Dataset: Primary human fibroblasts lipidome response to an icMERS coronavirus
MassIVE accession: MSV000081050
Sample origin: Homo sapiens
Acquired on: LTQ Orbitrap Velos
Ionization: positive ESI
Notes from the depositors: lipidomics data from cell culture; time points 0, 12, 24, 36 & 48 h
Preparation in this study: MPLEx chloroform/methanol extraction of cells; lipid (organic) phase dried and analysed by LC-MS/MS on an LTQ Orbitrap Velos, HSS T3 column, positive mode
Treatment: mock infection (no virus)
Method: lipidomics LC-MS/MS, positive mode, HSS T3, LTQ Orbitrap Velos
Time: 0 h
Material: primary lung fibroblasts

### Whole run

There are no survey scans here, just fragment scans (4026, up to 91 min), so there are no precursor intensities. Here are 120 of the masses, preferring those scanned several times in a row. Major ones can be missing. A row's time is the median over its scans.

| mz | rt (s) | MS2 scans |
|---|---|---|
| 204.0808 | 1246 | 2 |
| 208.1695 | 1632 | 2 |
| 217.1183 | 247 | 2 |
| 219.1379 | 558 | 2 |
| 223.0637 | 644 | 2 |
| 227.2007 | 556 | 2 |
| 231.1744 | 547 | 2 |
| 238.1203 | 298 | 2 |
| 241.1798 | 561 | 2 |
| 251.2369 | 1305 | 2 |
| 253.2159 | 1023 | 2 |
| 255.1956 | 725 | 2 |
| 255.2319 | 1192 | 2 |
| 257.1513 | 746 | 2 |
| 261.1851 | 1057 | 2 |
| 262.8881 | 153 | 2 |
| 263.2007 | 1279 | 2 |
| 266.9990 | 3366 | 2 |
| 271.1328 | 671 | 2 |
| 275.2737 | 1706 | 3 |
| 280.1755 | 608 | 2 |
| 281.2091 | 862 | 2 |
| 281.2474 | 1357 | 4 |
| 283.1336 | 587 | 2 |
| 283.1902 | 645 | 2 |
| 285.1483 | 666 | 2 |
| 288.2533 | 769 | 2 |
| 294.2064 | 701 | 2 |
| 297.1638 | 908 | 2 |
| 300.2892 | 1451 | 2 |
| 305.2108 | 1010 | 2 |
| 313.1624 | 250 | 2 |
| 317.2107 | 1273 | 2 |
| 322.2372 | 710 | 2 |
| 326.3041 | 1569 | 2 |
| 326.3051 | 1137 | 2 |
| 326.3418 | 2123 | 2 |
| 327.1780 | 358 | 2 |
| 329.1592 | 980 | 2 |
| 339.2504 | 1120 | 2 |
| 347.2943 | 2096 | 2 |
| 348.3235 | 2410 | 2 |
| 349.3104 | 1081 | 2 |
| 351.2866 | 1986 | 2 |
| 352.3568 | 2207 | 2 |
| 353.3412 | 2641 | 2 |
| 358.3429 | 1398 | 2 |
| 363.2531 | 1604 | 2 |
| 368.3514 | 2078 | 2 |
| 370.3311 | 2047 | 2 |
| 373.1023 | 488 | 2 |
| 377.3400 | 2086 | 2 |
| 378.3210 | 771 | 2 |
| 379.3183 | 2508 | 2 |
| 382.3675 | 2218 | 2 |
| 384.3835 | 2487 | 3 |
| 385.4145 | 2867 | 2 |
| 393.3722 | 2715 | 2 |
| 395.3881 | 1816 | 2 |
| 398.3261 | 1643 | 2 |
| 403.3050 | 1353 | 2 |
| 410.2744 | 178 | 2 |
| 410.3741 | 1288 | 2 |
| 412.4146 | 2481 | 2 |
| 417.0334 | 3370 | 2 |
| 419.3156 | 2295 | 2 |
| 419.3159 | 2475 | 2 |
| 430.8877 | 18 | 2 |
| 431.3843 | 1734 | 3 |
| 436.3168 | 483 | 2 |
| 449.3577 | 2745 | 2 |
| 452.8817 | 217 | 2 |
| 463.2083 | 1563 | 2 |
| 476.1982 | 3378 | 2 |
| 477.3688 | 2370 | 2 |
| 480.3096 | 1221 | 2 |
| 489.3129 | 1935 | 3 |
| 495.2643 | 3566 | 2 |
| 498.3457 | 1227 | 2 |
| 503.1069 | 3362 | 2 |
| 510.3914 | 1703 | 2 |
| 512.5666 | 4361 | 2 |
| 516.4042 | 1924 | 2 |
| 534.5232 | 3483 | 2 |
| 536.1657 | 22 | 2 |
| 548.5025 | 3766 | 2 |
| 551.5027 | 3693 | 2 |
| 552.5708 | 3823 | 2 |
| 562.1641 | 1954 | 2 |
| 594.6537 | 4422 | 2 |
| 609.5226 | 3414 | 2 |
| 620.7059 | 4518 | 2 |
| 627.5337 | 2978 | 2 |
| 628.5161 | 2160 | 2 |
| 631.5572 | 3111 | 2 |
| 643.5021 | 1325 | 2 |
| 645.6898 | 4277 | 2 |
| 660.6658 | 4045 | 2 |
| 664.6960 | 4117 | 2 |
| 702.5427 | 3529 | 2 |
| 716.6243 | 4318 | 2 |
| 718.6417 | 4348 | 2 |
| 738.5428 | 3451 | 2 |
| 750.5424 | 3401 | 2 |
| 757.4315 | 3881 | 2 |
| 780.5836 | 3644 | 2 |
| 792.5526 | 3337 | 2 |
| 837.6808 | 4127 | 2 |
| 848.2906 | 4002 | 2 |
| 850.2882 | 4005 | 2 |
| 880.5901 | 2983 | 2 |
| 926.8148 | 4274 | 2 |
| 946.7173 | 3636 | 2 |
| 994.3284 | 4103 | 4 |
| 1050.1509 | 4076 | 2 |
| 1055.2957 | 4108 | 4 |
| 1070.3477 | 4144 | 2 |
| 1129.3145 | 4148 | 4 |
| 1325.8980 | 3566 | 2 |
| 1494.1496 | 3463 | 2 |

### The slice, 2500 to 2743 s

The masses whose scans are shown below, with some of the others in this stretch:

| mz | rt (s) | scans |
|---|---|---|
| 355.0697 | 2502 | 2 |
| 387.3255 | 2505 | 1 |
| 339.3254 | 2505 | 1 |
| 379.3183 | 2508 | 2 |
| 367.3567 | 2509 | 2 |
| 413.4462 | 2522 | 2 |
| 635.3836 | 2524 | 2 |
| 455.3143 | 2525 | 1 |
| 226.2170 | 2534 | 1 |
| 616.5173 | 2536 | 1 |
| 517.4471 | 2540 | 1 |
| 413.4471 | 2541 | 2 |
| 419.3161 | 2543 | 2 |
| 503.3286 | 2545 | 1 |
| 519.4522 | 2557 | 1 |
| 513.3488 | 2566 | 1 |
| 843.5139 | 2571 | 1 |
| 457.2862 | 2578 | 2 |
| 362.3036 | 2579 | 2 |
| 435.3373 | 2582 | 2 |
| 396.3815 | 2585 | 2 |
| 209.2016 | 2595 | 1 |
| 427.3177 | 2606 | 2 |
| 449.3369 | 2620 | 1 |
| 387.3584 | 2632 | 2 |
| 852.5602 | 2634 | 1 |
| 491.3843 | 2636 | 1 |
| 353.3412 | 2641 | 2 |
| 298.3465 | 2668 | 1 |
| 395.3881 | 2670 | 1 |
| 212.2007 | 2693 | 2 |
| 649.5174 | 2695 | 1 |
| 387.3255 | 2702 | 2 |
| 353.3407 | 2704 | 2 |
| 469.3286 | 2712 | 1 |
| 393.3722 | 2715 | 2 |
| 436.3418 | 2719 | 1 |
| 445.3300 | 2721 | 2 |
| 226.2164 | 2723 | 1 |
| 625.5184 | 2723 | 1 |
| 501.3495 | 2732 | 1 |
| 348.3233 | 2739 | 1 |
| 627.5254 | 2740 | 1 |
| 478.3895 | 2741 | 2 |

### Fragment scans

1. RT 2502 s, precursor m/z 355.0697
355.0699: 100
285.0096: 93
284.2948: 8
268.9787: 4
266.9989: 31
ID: Likely siloxane background ion.

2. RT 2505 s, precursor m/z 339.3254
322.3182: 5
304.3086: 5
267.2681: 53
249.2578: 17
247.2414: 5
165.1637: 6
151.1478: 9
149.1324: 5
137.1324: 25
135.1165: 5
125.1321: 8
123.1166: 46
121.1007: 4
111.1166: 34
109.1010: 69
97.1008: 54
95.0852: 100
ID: Assigned ions: 267.2681 C18H35O+, 123.1166 C9H15+, 111.1166 C8H15+, 109.1010 C8H13+, 97.1008 C7H13+, 95.0852 C7H11+. Likely formula C22H42O2 ([M+H]+, ion C22H43O2+).

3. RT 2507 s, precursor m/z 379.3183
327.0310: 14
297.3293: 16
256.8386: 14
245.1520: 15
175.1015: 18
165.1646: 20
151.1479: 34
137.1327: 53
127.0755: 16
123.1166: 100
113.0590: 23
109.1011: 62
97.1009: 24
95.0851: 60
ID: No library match. Candidate ion formulas, none certain: C22H44NaO3+ 0.16. Small ions: 151.1479 C11H19+, 137.1327 C10H17+, 123.1166 C9H15+, 109.1011 C8H13+, 95.0851 C7H11+.

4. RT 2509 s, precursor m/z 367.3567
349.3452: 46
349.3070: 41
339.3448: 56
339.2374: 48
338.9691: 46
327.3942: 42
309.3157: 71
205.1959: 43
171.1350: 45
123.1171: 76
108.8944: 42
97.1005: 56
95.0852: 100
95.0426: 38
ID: Tentatively the lipid FA 24:1 (C24H46O2, [M+H]+).

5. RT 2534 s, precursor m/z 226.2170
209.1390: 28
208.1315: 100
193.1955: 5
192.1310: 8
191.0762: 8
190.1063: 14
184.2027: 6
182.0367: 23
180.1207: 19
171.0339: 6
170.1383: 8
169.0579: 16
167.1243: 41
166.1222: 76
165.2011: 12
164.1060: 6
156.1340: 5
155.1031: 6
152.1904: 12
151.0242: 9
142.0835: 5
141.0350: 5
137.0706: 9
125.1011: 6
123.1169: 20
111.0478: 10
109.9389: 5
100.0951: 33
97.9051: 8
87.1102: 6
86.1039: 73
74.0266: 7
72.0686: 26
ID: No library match. No formula scored well. Small ions: 123.1169 C9H15+.

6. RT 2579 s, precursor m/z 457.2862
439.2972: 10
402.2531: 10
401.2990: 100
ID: Best ion formula, uncertain: C28H42O3P+. A better scan would help confirm this.

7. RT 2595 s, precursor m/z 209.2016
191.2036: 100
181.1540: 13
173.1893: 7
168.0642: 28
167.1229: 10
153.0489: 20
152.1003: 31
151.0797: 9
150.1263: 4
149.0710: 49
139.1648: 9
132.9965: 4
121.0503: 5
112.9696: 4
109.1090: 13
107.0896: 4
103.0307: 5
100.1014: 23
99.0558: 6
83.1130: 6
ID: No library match. No formula scored well.

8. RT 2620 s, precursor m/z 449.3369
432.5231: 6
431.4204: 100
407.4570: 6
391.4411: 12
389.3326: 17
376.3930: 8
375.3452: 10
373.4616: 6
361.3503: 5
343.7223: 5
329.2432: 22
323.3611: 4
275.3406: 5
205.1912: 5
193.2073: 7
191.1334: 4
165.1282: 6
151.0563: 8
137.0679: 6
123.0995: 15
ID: Composition C26H45N2O4+; not identified further. A better scan would help confirm this.

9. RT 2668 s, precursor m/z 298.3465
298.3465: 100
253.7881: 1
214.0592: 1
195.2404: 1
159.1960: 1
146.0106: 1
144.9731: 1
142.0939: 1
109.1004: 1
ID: Best ion formula, uncertain: C20H44N+.

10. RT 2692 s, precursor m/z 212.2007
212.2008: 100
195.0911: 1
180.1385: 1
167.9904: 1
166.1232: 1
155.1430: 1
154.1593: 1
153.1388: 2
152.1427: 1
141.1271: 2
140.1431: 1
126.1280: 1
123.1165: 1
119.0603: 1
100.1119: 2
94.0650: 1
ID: Likely formula C13H25NO ([M+H]+, ion C13H26NO+).

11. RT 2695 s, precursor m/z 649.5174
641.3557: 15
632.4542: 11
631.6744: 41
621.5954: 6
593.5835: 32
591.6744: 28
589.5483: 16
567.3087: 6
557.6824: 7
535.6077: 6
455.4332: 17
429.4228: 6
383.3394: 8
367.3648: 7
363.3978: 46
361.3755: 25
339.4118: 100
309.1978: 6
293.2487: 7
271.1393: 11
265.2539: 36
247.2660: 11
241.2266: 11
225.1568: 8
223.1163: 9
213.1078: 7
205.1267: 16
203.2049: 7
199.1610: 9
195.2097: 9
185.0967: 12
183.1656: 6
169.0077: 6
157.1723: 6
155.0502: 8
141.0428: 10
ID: Best ion formula, uncertain: C41H70NaO4+. This ion alone may not settle the call. Some main peaks are unassigned, so the spectrum may be mixed.

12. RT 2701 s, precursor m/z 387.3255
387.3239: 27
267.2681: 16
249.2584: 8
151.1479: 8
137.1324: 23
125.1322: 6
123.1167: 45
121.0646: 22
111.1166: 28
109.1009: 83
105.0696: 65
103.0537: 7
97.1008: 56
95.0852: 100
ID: Peaks explained: 109.1009 C8H13+, 95.0852 C7H11+. Composition C26H43O2+; not identified further.
Chance of each structure for C26H42O2 [M+H]+:
  2-phenylethenyl octadecanoate, CCCCCCCCCCCCCCCCCC(=O)OC=Cc1ccccc1 (0.22)
  1-Phenyl-1,3-eicosanedione, CCCCCCCCCCCCCCCCCC(=O)CC(=O)c1ccccc1 (0.13)
  (4-ethenylphenyl) octadecanoate, C=Cc1ccc(OC(=O)CCCCCCCCCCCCCCCCC)cc1 (0.07)
  none of these (0.58)

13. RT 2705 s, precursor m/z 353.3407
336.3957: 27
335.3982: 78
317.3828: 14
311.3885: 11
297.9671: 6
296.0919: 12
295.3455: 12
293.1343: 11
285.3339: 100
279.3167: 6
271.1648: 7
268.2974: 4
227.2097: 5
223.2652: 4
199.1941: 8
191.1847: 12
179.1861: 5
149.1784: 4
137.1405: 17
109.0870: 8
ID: Composition C23H45O2+; not identified further. A better scan would help confirm this. Some main peaks are unassigned, so the spectrum may be mixed.

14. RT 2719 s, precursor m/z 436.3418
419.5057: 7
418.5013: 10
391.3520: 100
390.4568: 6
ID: Best ion formula, uncertain: C26H46NO4+. Some main peaks are unassigned, so the spectrum may be mixed.

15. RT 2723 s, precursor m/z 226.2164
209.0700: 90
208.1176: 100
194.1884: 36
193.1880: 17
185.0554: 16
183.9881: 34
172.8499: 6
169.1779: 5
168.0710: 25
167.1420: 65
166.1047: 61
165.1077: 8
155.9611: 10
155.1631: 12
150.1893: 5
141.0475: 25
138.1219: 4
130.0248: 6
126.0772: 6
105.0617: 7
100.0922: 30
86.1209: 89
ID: Best ion formula, uncertain: C14H28NO+. Some main peaks are unassigned, so the spectrum may be mixed.

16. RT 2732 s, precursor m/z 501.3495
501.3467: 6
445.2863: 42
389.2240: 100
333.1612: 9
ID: Likely formula C31H49O3P ([M+H]+, ion C31H50O3P+).

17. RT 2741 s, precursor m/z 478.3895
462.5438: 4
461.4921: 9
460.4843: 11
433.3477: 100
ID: Best ion formula, uncertain: C29H52NO4+. A better scan would help confirm this. Some main peaks are unassigned, so the spectrum may be mixed.

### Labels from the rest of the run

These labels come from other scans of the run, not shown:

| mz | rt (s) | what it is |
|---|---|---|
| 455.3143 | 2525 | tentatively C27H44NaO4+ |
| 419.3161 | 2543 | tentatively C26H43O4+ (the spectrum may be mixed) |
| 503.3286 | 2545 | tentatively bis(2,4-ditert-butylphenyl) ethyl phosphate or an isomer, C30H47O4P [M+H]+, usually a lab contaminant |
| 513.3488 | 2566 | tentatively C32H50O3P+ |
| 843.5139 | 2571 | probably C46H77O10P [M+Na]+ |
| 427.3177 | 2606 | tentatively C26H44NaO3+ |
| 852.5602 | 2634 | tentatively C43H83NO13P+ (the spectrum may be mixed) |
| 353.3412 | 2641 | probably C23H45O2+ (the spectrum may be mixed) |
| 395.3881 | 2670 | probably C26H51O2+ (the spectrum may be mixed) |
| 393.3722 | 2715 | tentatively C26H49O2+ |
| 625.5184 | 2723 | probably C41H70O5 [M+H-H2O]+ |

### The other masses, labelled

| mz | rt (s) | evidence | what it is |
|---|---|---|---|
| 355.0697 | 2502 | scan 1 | probably a siloxane background ion |
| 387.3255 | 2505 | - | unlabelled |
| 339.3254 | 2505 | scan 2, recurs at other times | probably C22H42O2 [M+H]+ (perhaps background, or a peak's tail) |
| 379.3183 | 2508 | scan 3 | unlabelled |
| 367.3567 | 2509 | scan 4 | tentatively FA 24:1, C24H46O2 [M+H]+ |
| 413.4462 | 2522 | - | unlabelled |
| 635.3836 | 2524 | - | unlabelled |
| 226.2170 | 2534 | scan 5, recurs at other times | unlabelled (perhaps background, or a peak's tail) |
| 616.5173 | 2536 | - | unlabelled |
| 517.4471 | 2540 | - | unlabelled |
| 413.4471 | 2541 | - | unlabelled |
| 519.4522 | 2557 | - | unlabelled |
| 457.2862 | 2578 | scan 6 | tentatively C28H42O3P+ |
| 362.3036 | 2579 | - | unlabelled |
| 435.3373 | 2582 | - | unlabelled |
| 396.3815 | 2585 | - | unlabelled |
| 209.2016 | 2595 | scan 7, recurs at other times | unlabelled (perhaps background, or a peak's tail) |
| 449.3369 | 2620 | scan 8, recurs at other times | probably C26H45N2O4+ (perhaps background, or a peak's tail) |
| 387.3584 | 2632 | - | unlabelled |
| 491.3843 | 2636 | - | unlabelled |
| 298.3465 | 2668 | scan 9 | tentatively C20H44N+ |
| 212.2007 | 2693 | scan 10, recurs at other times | probably C13H25NO [M+H]+ (perhaps background, or a peak's tail) |
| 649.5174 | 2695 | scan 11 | tentatively C41H70NaO4+ (the spectrum may be mixed) |
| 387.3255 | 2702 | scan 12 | C26H43O2+ |
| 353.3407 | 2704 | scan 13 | probably C23H45O2+ (the spectrum may be mixed) |
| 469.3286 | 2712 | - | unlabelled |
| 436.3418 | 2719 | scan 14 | tentatively C26H46NO4+ (the spectrum may be mixed) |
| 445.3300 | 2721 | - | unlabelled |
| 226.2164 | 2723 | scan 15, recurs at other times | tentatively C14H28NO+ (the spectrum may be mixed) (perhaps background, or a peak's tail) |
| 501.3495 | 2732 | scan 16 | probably C31H49O3P [M+H]+ |
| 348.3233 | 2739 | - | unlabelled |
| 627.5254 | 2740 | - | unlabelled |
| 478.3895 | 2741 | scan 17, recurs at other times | tentatively C29H52NO4+ (the spectrum may be mixed) (perhaps background, or a peak's tail) |